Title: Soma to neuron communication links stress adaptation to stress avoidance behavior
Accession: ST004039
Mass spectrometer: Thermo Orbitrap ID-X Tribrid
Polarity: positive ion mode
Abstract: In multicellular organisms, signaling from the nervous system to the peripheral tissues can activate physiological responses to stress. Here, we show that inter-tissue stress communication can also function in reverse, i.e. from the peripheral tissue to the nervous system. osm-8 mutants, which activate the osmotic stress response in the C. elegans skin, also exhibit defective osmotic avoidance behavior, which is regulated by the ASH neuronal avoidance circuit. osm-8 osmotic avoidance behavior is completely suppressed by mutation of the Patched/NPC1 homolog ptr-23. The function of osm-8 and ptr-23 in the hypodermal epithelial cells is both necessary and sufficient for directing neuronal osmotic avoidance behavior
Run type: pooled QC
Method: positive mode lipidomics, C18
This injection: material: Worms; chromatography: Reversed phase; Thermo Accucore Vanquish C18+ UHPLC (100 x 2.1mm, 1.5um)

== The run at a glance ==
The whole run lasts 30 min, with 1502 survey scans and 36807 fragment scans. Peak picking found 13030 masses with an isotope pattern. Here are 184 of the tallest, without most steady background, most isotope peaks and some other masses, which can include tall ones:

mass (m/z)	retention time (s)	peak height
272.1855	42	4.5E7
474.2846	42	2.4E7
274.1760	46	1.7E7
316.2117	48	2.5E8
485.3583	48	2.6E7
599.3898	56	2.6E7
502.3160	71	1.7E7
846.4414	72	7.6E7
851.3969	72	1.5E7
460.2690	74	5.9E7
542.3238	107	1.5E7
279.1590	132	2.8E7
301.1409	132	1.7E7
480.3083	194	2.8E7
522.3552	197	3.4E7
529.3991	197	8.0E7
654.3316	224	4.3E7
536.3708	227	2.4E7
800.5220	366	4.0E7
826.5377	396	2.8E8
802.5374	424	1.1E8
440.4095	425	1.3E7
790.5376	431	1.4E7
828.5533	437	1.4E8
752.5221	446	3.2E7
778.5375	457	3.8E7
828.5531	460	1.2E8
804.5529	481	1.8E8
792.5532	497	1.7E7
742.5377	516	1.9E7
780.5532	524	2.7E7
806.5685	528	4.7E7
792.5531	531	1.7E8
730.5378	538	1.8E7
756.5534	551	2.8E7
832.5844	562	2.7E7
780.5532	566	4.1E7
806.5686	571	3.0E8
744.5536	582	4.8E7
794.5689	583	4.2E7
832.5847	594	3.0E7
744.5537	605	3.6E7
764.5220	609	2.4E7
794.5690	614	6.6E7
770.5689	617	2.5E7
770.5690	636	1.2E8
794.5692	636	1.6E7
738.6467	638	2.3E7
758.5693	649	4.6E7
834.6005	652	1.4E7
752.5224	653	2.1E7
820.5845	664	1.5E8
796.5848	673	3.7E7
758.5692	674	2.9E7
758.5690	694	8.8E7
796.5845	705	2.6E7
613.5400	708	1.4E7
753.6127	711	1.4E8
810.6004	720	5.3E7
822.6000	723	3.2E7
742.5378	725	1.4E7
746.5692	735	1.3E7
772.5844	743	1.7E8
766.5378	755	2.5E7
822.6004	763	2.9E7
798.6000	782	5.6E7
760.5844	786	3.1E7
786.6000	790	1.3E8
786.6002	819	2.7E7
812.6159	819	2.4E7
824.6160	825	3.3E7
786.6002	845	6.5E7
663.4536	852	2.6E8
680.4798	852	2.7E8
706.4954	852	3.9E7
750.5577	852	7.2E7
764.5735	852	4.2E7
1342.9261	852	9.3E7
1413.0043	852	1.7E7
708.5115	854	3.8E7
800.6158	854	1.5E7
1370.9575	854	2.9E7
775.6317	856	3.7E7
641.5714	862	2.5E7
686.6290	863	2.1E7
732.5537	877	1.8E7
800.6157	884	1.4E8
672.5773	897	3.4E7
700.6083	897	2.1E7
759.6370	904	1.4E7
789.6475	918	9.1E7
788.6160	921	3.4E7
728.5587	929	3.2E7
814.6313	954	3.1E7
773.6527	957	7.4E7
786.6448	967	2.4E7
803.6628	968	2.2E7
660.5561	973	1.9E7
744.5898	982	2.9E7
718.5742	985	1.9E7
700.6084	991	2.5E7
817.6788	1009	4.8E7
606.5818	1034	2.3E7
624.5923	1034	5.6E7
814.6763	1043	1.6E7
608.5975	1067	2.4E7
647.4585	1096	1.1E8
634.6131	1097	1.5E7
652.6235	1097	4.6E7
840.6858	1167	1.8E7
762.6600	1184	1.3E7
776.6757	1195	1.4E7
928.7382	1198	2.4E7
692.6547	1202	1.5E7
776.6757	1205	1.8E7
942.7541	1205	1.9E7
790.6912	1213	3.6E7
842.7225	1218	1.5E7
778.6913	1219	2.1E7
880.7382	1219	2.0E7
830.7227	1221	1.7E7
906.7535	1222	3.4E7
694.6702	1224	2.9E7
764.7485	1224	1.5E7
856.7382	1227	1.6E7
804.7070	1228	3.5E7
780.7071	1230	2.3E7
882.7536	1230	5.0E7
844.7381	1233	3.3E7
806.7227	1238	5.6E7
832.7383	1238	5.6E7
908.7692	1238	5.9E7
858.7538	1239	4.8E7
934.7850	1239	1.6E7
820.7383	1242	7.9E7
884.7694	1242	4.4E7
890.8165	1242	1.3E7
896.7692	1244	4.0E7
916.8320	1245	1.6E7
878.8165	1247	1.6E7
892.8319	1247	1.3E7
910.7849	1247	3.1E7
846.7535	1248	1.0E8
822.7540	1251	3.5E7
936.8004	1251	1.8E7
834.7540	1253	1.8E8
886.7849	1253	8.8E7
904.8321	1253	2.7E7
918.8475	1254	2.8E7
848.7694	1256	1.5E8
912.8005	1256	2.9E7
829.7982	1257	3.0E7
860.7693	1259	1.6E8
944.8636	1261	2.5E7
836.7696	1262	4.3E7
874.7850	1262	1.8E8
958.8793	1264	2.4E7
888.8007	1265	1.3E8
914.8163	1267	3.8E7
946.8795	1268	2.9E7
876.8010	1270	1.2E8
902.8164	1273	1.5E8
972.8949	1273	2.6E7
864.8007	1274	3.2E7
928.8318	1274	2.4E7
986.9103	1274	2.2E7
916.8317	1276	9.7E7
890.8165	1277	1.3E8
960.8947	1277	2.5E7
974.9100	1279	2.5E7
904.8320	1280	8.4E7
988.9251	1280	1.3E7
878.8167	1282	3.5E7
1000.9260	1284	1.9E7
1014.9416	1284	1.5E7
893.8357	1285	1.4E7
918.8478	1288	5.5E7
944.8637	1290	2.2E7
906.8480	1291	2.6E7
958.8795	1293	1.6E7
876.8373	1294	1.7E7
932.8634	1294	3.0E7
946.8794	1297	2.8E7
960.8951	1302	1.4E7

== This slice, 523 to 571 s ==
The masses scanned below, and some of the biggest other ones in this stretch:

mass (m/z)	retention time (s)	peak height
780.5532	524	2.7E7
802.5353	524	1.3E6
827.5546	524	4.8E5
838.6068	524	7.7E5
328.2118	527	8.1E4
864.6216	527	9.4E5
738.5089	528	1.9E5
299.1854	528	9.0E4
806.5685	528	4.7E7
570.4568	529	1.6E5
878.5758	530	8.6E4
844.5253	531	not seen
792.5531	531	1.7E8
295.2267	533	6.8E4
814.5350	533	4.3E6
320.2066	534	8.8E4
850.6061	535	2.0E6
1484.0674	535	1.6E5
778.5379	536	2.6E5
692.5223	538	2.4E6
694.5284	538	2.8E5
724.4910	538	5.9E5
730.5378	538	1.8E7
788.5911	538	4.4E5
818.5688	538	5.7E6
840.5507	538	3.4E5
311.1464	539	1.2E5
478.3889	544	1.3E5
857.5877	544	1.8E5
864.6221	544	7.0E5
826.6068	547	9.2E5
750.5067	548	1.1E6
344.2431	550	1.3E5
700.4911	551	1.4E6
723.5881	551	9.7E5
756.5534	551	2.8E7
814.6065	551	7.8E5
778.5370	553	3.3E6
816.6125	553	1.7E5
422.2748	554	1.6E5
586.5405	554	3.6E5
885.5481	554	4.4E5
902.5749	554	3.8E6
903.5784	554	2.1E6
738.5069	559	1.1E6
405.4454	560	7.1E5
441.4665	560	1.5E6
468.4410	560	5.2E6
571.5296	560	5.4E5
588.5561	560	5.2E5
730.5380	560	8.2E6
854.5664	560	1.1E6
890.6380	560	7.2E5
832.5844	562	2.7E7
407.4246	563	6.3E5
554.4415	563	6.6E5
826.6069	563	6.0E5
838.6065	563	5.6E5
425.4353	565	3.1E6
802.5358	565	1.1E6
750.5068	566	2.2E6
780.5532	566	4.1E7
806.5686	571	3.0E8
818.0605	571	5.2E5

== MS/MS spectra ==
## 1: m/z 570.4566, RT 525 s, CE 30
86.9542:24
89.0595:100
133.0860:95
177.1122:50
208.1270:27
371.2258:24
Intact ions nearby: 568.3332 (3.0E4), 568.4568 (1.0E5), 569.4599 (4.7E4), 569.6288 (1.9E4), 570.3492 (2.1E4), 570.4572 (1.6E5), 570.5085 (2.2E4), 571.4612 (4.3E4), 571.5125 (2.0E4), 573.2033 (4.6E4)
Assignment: Likely formula C29H60O9 ([M+NH4]+, ion C29H64NO9+). Class: Organooxygen compounds.
Candidates for C29H60O9 [M+NH4]+, with the chance of each: CCCCCCCCCCCC(C)OCCOCCOCCOCCOCCOCCOCCOCCO, p=0.26 | CCCCCCCCCCCCCOCCOCCOCCOCCOCCOCCOCCOCCO, p=0.14 | CCCCCCCCCCC(CC)OCCOCCOCCOCCOCCOCCOCCOCCO (in silico), p=0.04 | CCCCCCC(CCCCCC)OCCOCCOCCOCCOCCOCCOCCOCCO (in silico), p=0.03 | other, p=0.53
Assigned peaks: 89.0595: C4H9O2+ | 133.0860: C6H13O3+ | 177.1122: C8H17O4+ | 371.2258: C16H35O9+

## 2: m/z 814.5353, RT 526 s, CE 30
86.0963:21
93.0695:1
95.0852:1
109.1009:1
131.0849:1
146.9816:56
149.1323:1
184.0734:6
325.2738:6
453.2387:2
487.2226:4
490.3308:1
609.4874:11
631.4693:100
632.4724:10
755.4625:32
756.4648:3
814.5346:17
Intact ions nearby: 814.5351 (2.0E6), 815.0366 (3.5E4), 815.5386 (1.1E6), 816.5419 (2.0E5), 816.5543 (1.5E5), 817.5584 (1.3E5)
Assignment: Likely formula C45H78NO8P ([M+Na]+, ion C45H78NNaO8P+). Class: Glycerophospholipids.
Assigned peaks: 86.0963: C5H12N+ | 146.9816: C2H5NaO4P+ | 325.2738: C20H37O3+ | 609.4874: C40H65O4+ | 755.4625: C42H69NaO8P+ | 814.5346: C45H78NNaO8P+ (precursor)

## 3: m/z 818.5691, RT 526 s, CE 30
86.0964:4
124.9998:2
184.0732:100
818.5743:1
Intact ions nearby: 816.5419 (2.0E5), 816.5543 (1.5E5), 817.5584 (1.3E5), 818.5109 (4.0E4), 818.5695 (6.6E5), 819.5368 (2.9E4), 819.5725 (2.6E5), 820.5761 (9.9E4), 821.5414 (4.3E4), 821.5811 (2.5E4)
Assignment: Likely formula C47H80NO8P ([M+H]+, ion C47H81NO8P+). Class: Glycerophospholipids.
Assigned peaks: 86.0964: C5H12N+ | 184.0732: C5H15NO4P+ | 818.5743: C47H81NO8P+ (precursor)

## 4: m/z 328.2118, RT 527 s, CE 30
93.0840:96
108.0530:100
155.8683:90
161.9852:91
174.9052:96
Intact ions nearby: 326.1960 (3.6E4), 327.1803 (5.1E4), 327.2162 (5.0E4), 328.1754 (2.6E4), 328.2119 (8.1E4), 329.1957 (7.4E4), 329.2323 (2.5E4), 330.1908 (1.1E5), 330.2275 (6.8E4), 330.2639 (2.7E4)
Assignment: Ion formula probably C17H30NO5+. This ion alone may not settle the call. Some main peaks are unassigned, so the spectrum may be mixed.

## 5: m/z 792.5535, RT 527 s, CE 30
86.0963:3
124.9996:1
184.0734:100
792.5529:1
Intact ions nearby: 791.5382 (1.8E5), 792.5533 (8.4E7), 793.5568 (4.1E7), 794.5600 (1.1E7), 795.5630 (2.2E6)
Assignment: Comes out with scan 2, and together they fit one molecule, C45H78NO8P, as [M+Na]+ there and [M+H]+ here. That would make the ion C45H79NO8P+.
Assigned peaks: 184.0734: C5H15NO4P+ | 792.5529: C45H79NO8P+ (precursor)

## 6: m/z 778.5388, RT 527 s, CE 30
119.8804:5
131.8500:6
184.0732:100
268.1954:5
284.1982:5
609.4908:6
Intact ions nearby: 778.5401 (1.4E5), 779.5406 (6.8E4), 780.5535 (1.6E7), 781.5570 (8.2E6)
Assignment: Fragments are those of a phosphatidylcholine. Mass fits PC 36:6, C44H76NO8P, as [M+H]+.
Assigned peaks: 184.0732: C5H15NO4P+ | 284.1982: C12H31NO4P+

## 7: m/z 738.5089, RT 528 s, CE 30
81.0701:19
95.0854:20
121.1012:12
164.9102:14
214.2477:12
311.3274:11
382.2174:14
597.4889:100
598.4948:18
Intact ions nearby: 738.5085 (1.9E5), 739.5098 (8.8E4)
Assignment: Lipid: PE 36:5 (C41H72NO8P, [M+H]+).
Assigned peaks: 81.0701: C6H9+ | 95.0854: C7H11+ | 121.1012: C9H13+

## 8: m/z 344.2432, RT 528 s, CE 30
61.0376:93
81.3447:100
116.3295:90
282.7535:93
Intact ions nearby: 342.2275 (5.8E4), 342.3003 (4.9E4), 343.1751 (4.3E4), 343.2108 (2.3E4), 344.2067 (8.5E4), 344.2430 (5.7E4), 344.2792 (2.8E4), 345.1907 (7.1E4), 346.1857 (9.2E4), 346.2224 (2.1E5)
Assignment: Ion formula probably C18H34NO5+. A better scan would help confirm this. Some main peaks are unassigned, so the spectrum may be mixed. The spectrum may be mixed.

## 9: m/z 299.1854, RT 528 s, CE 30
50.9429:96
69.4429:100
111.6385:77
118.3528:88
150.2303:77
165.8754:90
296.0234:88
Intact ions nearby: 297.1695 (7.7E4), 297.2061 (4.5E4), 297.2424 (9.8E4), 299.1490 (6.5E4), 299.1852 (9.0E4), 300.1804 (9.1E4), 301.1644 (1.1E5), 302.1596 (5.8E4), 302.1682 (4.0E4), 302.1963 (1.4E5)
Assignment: Ion formula probably C16H27O5+. This ion alone may not settle the call. Some main peaks are unassigned, so the spectrum may be mixed.

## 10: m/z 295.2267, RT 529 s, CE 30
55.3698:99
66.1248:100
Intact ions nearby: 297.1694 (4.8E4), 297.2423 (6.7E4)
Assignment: Ion formula probably C18H31O3+. A better scan would help confirm this. Some main peaks are unassigned, so the spectrum may be mixed.

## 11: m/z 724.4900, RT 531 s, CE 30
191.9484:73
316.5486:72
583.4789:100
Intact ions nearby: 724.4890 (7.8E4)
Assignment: The ion is C40H71NO8P+. A better scan would help confirm this. Some main peaks are unassigned, so the spectrum may be mixed.

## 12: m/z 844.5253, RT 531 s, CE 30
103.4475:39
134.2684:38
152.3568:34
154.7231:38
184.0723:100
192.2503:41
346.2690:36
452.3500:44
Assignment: Ion formula probably C46H80KNO8P+. This ion alone may not settle the call. Some main peaks are unassigned, so the spectrum may be mixed.

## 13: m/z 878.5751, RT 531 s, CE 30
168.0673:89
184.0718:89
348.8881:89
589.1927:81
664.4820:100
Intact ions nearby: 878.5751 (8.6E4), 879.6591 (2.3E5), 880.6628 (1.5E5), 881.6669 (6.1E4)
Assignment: Ion formula probably C45H85NO13P+. A better scan would help confirm this. Some main peaks are unassigned, so the spectrum may be mixed.

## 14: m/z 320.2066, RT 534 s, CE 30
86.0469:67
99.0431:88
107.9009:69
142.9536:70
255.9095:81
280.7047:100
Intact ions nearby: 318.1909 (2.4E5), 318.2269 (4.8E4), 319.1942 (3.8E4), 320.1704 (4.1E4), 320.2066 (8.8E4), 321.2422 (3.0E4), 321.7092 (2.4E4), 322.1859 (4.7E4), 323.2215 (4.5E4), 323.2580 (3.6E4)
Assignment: Ion formula probably C15H30NO6+. This ion alone may not settle the call. Some main peaks are unassigned, so the spectrum may be mixed.

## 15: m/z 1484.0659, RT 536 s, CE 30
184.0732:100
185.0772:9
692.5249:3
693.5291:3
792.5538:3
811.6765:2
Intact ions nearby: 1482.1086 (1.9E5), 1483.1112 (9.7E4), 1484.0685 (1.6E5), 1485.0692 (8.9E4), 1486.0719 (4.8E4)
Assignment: Ion formula probably C82H153N2O16P2+.
Assigned peaks: 184.0732: C5H15NO4P+

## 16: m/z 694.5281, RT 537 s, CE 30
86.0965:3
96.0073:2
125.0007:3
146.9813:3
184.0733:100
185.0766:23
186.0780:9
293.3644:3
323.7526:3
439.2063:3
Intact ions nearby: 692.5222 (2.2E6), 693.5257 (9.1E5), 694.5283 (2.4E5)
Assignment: [M+H]+ of PC 29:0, C37H74NO8P. The selected precursor is its M+2 isotope peak.

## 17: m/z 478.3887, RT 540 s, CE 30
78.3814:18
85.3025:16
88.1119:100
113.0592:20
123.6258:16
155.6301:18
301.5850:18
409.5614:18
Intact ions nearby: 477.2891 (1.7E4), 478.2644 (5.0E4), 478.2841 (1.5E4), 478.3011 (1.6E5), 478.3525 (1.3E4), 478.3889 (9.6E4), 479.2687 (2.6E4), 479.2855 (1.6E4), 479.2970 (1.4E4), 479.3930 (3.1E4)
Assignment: Ion formula probably C29H52NO4+. A better scan would help confirm this. The spectrum may be mixed.
Assigned peaks: 88.1119: C5H14N+ | 113.0592: C6H9O2+

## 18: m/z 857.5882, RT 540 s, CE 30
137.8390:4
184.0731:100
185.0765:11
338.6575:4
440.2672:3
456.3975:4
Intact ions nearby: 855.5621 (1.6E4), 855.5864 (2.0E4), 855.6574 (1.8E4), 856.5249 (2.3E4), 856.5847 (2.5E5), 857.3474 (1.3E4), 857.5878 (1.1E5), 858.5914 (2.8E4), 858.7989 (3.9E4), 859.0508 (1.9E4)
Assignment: [M+H]+ of PC 42:9, C50H82NO8P. The selected precursor is its M+1 isotope peak.

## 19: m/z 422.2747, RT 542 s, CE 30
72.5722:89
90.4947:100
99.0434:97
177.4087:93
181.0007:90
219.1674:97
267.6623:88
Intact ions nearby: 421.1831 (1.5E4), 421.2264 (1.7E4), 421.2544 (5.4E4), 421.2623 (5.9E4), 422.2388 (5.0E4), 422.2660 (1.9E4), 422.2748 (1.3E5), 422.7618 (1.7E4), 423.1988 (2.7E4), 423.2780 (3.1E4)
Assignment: Ion formula probably C20H40NO8+. This ion alone may not settle the call. Some main peaks are unassigned, so the spectrum may be mixed.

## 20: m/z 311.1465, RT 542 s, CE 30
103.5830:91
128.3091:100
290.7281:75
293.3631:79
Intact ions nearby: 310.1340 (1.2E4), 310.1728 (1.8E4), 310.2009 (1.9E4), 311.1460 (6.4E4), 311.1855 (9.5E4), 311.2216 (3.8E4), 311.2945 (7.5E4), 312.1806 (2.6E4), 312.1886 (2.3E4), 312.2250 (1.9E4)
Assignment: Ion formula probably C14H24NaO6+. This ion alone may not settle the call. Some main peaks are unassigned, so the spectrum may be mixed. The spectrum may be mixed.

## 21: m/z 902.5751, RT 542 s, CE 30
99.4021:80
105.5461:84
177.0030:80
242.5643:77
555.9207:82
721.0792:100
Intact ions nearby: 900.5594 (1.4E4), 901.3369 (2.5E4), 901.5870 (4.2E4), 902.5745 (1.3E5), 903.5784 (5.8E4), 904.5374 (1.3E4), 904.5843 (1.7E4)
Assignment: Ion formula probably C47H85NO13P+. A better scan would help confirm this. Some main peaks are unassigned, so the spectrum may be mixed.

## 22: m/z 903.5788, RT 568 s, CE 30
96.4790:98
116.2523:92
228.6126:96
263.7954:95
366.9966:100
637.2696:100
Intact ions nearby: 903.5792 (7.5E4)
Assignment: Ion formula probably C47H85NO13P+. The selected precursor is its M+1 isotope peak.

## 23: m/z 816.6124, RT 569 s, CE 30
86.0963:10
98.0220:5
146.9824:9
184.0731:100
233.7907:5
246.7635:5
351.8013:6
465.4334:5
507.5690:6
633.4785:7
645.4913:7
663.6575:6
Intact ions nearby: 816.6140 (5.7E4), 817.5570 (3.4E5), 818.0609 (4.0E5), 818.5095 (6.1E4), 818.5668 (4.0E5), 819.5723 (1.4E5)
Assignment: Ion formula probably C45H87NO9P+. Class: Glycerophospholipids. A better scan would help confirm this.
Assigned peaks: 86.0963: C5H12N+ | 184.0731: C5H15NO4P+

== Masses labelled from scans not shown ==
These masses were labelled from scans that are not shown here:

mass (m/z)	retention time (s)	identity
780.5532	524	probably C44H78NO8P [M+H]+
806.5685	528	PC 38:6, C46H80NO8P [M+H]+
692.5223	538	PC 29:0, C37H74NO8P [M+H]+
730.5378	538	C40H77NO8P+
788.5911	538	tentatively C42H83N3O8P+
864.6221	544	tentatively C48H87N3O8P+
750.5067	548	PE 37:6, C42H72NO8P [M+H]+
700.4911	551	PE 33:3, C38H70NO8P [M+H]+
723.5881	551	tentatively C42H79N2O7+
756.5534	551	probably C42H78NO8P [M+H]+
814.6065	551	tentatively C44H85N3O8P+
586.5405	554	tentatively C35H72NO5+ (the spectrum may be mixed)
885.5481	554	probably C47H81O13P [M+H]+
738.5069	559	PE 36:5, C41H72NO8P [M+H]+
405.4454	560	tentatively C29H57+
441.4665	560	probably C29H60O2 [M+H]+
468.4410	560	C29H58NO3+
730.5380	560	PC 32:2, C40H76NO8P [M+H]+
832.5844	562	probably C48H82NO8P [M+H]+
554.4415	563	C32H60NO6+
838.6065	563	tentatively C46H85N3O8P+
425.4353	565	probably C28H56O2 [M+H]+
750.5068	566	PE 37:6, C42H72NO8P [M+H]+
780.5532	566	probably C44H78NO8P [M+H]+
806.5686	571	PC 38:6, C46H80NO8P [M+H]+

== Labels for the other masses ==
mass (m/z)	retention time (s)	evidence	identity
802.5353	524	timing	probably [M+Na]+ of the molecule that gives 780.5532 (C44H78NO8P)
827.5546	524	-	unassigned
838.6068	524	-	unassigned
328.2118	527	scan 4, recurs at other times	tentatively C17H30NO5+ (the spectrum may be mixed) (perhaps background, or a peak's tail)
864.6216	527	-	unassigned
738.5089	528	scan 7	PE 36:5, C41H72NO8P [M+H]+
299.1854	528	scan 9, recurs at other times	tentatively C16H27O5+ (the spectrum may be mixed) (perhaps background, or a peak's tail)
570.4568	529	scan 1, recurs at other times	probably C29H60O9 [M+NH4]+ (perhaps background, or a peak's tail)
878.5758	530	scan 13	tentatively C45H85NO13P+ (the spectrum may be mixed)
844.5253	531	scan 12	tentatively C46H80KNO8P+ (the spectrum may be mixed) (not in the survey scan, so doubtful)
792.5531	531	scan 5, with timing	probably [M+H]+ of the molecule that gives 814.5350 (C45H78NO8P)
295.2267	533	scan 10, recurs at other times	tentatively C18H31O3+ (the spectrum may be mixed) (perhaps background, or a peak's tail)
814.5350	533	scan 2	probably C45H78NO8P [M+Na]+
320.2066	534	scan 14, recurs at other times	tentatively C15H30NO6+ (the spectrum may be mixed) (perhaps background, or a peak's tail)
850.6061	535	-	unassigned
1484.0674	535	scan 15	tentatively C82H153N2O16P2+
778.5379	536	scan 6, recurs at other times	PC 36:6, C44H76NO8P [M+H]+ (perhaps background, or a peak's tail)
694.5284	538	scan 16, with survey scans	probably an isotope peak of 692.5223
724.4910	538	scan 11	probably C40H71NO8P+ (the spectrum may be mixed)
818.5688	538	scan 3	probably C47H80NO8P [M+H]+
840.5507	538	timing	probably [M+Na]+ of the molecule that gives 818.5688 (C47H80NO8P)
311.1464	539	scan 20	tentatively C14H24NaO6+ (the spectrum may be mixed)
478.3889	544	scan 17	tentatively C29H52NO4+ (the spectrum may be mixed)
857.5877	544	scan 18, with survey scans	probably an isotope peak of 856.5849
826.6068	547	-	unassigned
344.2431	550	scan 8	tentatively C18H34NO5+ (the spectrum may be mixed)
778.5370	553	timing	probably [M+Na]+ of the molecule that gives 756.5534 (C42H78NO8P)
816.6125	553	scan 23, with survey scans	probably an isotope peak of 814.6065, and not the ion that its scan alone suggests
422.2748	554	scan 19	tentatively C20H40NO8+ (the spectrum may be mixed)
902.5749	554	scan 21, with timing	probably [M+NH4]+ of the molecule that gives 885.5481 (C47H81O13P)
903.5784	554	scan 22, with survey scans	probably an isotope peak of 902.5749
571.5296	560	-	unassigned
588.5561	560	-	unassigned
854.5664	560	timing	probably [M+Na]+ of the molecule that gives 832.5844 (C48H82NO8P)
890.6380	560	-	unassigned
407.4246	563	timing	probably [M+H-H2O]+ of the molecule that gives 425.4353 (C28H56O2)
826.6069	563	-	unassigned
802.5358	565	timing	probably [M+Na]+ of the molecule that gives 780.5532 (C44H78NO8P)
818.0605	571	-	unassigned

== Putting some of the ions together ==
- At 524 s, 2 masses probably come from one molecule, C44H78NO8P: 780.5532 [M+H]+ and 802.5353 [M+Na]+.
- At 533 s, 2 masses probably come from one molecule, C45H78NO8P: 814.5350 [M+Na]+ and 792.5531 [M+H]+.
- At 538 s, 2 masses probably come from one molecule, C47H80NO8P: 818.5688 [M+H]+ and 840.5507 [M+Na]+.
- At 551 s, 2 masses probably come from one molecule, C42H78NO8P: 756.5534 [M+H]+ and 778.5370 [M+Na]+.
- At 554 s, 2 masses probably come from one molecule, C47H81O13P: 885.5481 [M+H]+ and 902.5749 [M+NH4]+.
- At 562 s, 2 masses probably come from one molecule, C48H82NO8P: 832.5844 [M+H]+ and 854.5664 [M+Na]+.
- At 565 s, 2 masses probably come from one molecule, C28H56O2: 425.4353 [M+H]+ and 407.4246 [M+H-H2O]+.
- At 566 s, 2 masses probably come from one molecule, C44H78NO8P: 780.5532 [M+H]+ and 802.5358 [M+Na]+.